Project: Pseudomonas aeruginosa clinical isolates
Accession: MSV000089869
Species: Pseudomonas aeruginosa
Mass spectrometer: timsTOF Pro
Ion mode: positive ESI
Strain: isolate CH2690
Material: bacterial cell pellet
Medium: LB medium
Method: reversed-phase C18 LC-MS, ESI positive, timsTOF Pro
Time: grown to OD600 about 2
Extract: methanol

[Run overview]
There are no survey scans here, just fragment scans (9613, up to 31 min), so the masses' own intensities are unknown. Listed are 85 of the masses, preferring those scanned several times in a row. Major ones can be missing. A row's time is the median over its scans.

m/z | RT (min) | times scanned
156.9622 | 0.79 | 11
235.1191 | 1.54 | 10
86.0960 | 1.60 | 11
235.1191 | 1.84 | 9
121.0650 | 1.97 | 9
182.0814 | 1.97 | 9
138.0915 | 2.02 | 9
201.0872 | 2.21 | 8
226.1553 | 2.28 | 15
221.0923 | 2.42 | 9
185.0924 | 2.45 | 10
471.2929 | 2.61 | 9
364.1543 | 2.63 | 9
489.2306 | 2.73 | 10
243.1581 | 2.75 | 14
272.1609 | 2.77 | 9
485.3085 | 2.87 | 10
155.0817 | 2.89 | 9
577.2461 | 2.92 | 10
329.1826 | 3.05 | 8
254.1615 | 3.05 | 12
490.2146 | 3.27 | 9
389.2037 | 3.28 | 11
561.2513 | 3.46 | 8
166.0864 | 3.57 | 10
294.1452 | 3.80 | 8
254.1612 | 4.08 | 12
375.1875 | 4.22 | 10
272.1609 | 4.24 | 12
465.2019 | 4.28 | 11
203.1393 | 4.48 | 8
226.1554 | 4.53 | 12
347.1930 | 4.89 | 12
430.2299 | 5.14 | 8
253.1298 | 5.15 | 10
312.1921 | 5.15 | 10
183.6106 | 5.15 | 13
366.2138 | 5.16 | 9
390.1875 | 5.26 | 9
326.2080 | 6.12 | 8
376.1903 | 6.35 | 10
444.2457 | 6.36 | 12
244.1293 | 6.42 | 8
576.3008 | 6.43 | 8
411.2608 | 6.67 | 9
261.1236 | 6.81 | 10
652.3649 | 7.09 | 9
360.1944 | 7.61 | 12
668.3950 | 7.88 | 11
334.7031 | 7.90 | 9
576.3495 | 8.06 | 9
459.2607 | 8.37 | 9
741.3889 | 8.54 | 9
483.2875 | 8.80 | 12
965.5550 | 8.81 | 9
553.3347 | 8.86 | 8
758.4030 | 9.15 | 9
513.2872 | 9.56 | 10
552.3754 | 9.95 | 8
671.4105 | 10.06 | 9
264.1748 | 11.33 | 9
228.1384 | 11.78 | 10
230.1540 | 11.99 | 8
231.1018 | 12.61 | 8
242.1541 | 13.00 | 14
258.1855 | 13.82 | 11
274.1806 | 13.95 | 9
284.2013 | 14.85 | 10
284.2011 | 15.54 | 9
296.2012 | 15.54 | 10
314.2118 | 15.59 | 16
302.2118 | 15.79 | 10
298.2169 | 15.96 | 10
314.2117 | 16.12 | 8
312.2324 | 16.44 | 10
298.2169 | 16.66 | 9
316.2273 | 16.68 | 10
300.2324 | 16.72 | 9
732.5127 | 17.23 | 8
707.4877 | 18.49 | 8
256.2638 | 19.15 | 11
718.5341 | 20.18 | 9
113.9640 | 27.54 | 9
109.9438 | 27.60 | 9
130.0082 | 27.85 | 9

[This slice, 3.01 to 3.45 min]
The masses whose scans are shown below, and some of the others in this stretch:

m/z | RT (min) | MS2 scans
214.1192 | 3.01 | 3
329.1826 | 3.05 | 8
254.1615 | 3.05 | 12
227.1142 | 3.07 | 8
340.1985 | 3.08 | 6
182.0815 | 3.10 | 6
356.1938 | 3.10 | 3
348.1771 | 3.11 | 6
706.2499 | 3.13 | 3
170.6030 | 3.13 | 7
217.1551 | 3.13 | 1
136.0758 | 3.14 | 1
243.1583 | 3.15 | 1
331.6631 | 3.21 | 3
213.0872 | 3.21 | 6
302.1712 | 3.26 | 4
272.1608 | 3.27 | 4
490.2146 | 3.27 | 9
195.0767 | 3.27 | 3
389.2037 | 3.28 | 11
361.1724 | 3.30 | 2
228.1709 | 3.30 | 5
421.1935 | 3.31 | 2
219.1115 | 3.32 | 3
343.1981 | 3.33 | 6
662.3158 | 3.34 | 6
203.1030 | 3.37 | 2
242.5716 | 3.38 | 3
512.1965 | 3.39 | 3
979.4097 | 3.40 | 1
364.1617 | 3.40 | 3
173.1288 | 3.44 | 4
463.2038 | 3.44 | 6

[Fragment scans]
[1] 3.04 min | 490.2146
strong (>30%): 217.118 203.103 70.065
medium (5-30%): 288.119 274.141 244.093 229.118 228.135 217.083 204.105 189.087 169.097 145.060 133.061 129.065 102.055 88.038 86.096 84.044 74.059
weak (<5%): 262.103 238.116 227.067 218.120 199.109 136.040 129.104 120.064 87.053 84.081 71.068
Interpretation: C19H32N5O10+; most likely C19H31N5O10 as [M+H]+. No structure assigned. Class: Polypeptides.
Peaks:
- 70.065: C4H8N+
- 74.059: C3H8NO+
- 84.044: C4H6NO+
- 84.081: C5H10N+
- 86.096: C5H12N+
- 102.055: C4H8NO2+
- 129.065: C5H9N2O2+
- 133.061: C4H9N2O3+
- 145.060: C5H9N2O3+
- 169.097: C8H13N2O2+
- 189.087: C7H13N2O4+
- 203.103: C8H15N2O4+
- 217.083: C8H13N2O5+
- 217.118: C9H17N2O4+
- 227.067: C9H11N2O5+
- 228.135: C10H18N3O3+
- 229.118: C10H17N2O4+
- 244.093: C9H14N3O5+
- 262.103: C9H16N3O6+
- 288.119: C11H18N3O6+

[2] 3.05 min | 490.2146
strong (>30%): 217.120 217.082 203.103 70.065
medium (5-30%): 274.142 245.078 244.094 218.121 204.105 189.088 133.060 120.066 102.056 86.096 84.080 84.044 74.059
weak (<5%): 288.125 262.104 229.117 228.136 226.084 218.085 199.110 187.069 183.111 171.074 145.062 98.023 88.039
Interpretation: C19H32N5O10+; most likely C19H31N5O10 as [M+H]+. No structure assigned. Class: Polypeptides.
Peaks:
- 70.065: C4H8N+
- 74.059: C3H8NO+
- 84.044: C4H6NO+
- 84.080: C5H10N+
- 86.096: C5H12N+
- 102.056: C4H8NO2+
- 120.066: C4H10NO3+
- 133.060: C4H9N2O3+
- 189.088: C7H13N2O4+
- 203.103: C8H15N2O4+
- 217.082: C8H13N2O5+
- 244.094: C9H14N3O5+
- 245.078: C9H13N2O6+
- 262.104: C9H16N3O6+

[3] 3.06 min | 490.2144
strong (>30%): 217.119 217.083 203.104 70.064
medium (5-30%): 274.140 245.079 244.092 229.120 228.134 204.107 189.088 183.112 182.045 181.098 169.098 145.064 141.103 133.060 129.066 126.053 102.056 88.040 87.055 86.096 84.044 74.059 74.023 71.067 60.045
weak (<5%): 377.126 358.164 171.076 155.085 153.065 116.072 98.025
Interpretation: C19H32N5O10+; most likely C19H31N5O10 as [M+H]+. No structure assigned. Class: Polypeptides.
Peaks:
- 60.045: C2H6NO+
- 74.023: C2H4NO2+
- 74.059: C3H8NO+
- 84.044: C4H6NO+
- 86.096: C5H12N+
- 87.055: C3H7N2O+
- 88.040: C3H6NO2+
- 102.056: C4H8NO2+
- 129.066: C5H9N2O2+
- 141.103: C7H13N2O+
- 145.064: C10H9O+
- 169.098: C8H13N2O2+
- 171.076: C7H11N2O3+
- 181.098: C9H13N2O2+
- 182.045: C8H8NO4+
- 183.112: C9H15N2O2+
- 189.088: C7H13N2O4+
- 203.104: C8H15N2O4+
- 217.119: C9H17N2O4+
- 228.134: C10H18N3O3+
- 244.092: C9H14N3O5+
- 245.079: C12H11N3O3+•
- 274.140: C11H20N3O5+

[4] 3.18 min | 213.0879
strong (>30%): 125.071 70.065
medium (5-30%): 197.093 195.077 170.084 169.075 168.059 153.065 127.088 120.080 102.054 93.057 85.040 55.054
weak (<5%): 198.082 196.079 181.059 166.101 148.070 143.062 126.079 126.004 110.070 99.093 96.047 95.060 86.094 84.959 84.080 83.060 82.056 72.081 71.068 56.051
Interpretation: C9H13N2O4+; most likely C9H12N2O4 as [M+H]+. No structure assigned.
Peaks:
- 55.054: C4H7+ (loss of C5H6N2O4)
- 70.065: C4H8N+ (loss of C5H5NO4)
- 85.040: C3H5N2O+ (loss of C6H8O3)
- 102.054: C4H8NO2+ (loss of C5H5NO2)
- 125.071: C6H9N2O+ (loss of C3H4O3)
- 127.088: C6H11N2O+ (loss of C3H2O3)
- 153.065: C7H9N2O2+ (loss of C2H4O2)
- 195.077: C9H11N2O3+ (loss of H2O)

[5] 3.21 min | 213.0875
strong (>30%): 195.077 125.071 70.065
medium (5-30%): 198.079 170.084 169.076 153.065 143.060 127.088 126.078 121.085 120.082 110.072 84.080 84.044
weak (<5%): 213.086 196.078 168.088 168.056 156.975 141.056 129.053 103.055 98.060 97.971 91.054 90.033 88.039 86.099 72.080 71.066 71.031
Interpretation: C9H13N2O4+; most likely C9H12N2O4 as [M+H]+. No structure assigned. Class: Carboxylic acids and derivatives.
Peaks:
- 70.065: C4H8N+ (loss of C5H5NO4)
- 84.044: C4H6NO+ (loss of C5H7NO3)
- 88.039: C3H6NO2+ (loss of C6H7NO2)
- 125.071: C6H9N2O+ (loss of C3H4O3)
- 195.077: C9H11N2O3+ (loss of H2O)
- 213.086: C9H13N2O4+ precursor

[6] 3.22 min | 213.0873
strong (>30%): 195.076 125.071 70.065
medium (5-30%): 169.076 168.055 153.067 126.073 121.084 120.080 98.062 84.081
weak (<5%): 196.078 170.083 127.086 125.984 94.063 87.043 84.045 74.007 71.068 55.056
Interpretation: C9H13N2O4+; most likely C9H12N2O4 as [M+H]+. No structure assigned.
Peaks:
- 70.065: C4H8N+ (loss of C5H5NO4)
- 84.045: C4H6NO+ (loss of C5H7NO3)
- 84.081: C5H10N+ (loss of C4H3NO4)
- 125.071: C6H9N2O+ (loss of C3H4O3)
- 127.086: C6H11N2O+ (loss of C3H2O3)
- 195.076: C9H11N2O3+ (loss of H2O)

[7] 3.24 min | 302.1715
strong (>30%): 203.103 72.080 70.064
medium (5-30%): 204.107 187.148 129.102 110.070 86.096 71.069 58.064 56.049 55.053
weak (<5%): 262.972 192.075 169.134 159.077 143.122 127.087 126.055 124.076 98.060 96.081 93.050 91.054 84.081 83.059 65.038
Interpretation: C13H24N3O5+; most likely C13H23N3O5 as [M+H]+. No structure assigned.
Peaks:
- 56.049: C3H6N+
- 58.064: C3H8N+
- 70.064: C4H8N+
- 72.080: C4H10N+
- 84.081: C5H10N+
- 86.096: C5H12N+
- 96.081: C6H10N+
- 98.060: C5H8NO+
- 126.055: C6H8NO2+ (loss of C7H16N2O3)
- 129.102: C6H13N2O+ (loss of C7H11NO4)
- 203.103: C8H15N2O4+ (loss of C5H9NO)

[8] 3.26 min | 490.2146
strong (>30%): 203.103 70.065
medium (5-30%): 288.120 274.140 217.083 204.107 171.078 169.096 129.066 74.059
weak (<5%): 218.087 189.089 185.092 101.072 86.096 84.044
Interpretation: C19H32N5O10+; most likely C19H31N5O10 as [M+H]+. No structure assigned. Class: Polypeptides.
Peaks:
- 70.065: C4H8N+
- 74.059: C3H8NO+
- 84.044: C4H6NO+
- 86.096: C5H12N+
- 101.072: C4H9N2O+
- 129.066: C5H9N2O2+
- 169.096: C8H13N2O2+
- 203.103: C8H15N2O4+
- 217.083: C8H13N2O5+
- 274.140: C11H20N3O5+

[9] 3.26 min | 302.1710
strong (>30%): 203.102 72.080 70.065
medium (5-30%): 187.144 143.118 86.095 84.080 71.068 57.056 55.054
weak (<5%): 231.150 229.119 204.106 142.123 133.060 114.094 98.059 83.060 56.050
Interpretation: C13H24N3O5+; most likely C13H23N3O5 as [M+H]+. No structure assigned. Class: Polypeptides.
Peaks:
- 55.054: C4H7+
- 70.065: C4H8N+
- 72.080: C4H10N+
- 83.060: C4H7N2+
- 84.080: C5H10N+
- 133.060: C4H9N2O3+ (loss of C9H15NO2)
- 143.118: C7H15N2O+ (loss of C6H9NO4)
- 187.144: C9H19N2O2+ (loss of C4H5NO3)
- 203.102: C8H15N2O4+ (loss of C5H9NO)

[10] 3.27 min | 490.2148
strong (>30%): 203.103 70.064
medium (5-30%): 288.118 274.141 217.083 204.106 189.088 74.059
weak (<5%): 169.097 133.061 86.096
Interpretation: C19H32N5O10+; most likely C19H31N5O10 as [M+H]+. No structure assigned.
Peaks:
- 70.064: C4H8N+
- 169.097: C8H13N2O2+
- 189.088: C7H13N2O4+
- 203.103: C8H15N2O4+
- 217.083: C8H13N2O5+
- 274.141: C11H20N3O5+
- 288.118: C11H18N3O6+

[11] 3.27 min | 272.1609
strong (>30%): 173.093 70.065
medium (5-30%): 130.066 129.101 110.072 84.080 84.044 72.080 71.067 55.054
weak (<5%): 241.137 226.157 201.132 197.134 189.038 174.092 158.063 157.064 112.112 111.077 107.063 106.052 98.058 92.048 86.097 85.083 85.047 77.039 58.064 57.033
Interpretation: C12H22N3O4+; most likely C12H21N3O4 as [M+H]+. No structure assigned.
Possible structures for C12H21N3O4 [M+H]+ (probability):
- Val-Pro-Gly, CC(C)C(N)C(=O)N1CCCC1C(=O)NCC(=O)O (0.46)
- something else (0.54)
Peaks:
- 55.054: C4H7+
- 70.065: C4H8N+
- 72.080: C4H10N+
- 84.044: C4H6NO+ (loss of C8H16N2O3)
- 84.080: C5H10N+ (loss of C7H12N2O4)
- 110.072: C5H8N3+ (loss of C7H14O4)
- 130.066: C9H8N+
- 173.093: C7H13N2O3+ (loss of C5H9NO)

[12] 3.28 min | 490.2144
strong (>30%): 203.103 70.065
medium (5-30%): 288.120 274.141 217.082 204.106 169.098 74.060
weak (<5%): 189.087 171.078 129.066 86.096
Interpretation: C19H32N5O10+; most likely C19H31N5O10 as [M+H]+. No structure assigned.
Peaks:
- 70.065: C4H8N+
- 74.060: C3H8NO+
- 86.096: C5H12N+
- 169.098: C8H13N2O2+
- 189.087: C7H13N2O4+
- 203.103: C8H15N2O4+
- 217.082: C8H13N2O5+
- 274.141: C11H20N3O5+
- 288.120: C11H18N3O6+

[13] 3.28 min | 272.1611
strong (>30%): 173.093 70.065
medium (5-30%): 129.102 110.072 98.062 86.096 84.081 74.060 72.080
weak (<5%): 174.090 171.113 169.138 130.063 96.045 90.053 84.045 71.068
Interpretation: C12H22N3O4+; most likely C12H21N3O4 as [M+H]+. No structure assigned.
Possible structures for C12H21N3O4 [M+H]+ (probability):
- Val-Pro-Gly, CC(C)C(N)C(=O)N1CCCC1C(=O)NCC(=O)O (0.46)
- something else (0.54)
Peaks:
- 70.065: C4H8N+
- 74.060: C3H8NO+ (loss of C9H14N2O3)
- 84.045: C4H6NO+ (loss of C8H16N2O3)
- 84.081: C5H10N+ (loss of C7H12N2O4)
- 86.096: C5H12N+ (loss of C7H10N2O4)
- 129.102: C6H13N2O+ (loss of C6H9NO3)
- 173.093: C7H13N2O3+ (loss of C5H9NO)

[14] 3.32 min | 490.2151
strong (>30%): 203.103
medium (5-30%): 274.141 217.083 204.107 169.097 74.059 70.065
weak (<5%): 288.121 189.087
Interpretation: C19H32N5O10+; most likely C19H31N5O10 as [M+H]+. No structure assigned. Class: Polypeptides.
Peaks:
- 70.065: C4H8N+
- 74.059: C3H8NO+
- 169.097: C8H13N2O2+
- 189.087: C7H13N2O4+
- 203.103: C8H15N2O4+
- 217.083: C8H13N2O5+

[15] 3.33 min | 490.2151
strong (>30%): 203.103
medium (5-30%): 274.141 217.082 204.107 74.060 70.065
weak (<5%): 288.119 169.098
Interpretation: C19H32N5O10+; most likely C19H31N5O10 as [M+H]+. No structure assigned. Class: Polypeptides.
Peaks:
- 70.065: C4H8N+
- 74.060: C3H8NO+
- 169.098: C8H13N2O2+
- 203.103: C8H15N2O4+
- 217.082: C8H13N2O5+
- 274.141: C11H20N3O5+

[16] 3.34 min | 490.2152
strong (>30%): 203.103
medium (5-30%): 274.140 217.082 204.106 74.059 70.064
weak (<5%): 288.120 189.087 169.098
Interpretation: C19H32N5O10+; most likely C19H31N5O10 as [M+H]+. No structure assigned. Class: Polypeptides.
Peaks:
- 70.064: C4H8N+
- 74.059: C3H8NO+
- 169.098: C8H13N2O2+
- 189.087: C7H13N2O4+
- 203.103: C8H15N2O4+
- 217.082: C8H13N2O5+
- 274.140: C11H20N3O5+

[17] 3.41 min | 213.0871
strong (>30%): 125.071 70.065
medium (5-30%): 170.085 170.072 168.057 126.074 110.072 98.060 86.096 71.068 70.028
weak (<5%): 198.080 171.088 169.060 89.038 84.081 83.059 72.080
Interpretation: C9H13N2O4+; most likely C9H12N2O4 as [M+H]+. No structure assigned.
Peaks:
- 70.065: C4H8N+ (loss of C5H5NO4)
- 72.080: C4H10N+ (loss of C5H3NO4)
- 84.081: C5H10N+ (loss of C4H3NO4)
- 98.060: C5H8NO+ (loss of C4H5NO3)
- 125.071: C6H9N2O+ (loss of C3H4O3)

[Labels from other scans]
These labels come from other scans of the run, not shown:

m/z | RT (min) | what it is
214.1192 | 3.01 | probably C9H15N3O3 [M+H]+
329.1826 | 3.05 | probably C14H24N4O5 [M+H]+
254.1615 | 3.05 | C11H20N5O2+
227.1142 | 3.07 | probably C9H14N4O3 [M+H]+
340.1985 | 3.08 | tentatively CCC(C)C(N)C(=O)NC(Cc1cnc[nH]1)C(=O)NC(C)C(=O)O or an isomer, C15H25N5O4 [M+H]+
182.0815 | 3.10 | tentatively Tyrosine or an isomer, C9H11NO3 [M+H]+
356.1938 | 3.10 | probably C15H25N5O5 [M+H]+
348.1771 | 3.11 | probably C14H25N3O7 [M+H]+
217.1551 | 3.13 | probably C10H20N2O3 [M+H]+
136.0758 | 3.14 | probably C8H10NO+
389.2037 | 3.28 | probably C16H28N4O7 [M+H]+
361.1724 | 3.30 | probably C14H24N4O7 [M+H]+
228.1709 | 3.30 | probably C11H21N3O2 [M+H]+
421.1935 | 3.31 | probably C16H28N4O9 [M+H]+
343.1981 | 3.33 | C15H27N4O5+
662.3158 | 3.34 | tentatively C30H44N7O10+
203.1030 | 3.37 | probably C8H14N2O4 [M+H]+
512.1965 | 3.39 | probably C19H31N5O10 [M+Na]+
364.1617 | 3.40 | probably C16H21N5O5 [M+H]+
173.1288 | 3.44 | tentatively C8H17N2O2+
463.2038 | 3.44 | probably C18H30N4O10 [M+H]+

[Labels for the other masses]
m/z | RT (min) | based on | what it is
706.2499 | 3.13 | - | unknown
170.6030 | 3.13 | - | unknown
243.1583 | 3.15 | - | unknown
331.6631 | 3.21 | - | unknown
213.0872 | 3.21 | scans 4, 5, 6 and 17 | probably C9H12N2O4 [M+H]+
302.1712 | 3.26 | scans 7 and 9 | probably C13H23N3O5 [M+H]+
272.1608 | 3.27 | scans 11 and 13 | probably C12H21N3O4 [M+H]+
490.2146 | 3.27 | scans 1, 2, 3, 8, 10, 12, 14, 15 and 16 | probably C19H31N5O10 [M+H]+
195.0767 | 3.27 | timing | probably [M+H-H2O]+ of the molecule that gives 213.0872 (C9H12N2O4)
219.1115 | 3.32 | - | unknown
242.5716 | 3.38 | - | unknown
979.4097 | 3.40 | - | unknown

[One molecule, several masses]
- At 3.21 min, 2 masses probably come from one molecule, C9H12N2O4: 213.0872 [M+H]+ and 195.0767 [M+H-H2O]+.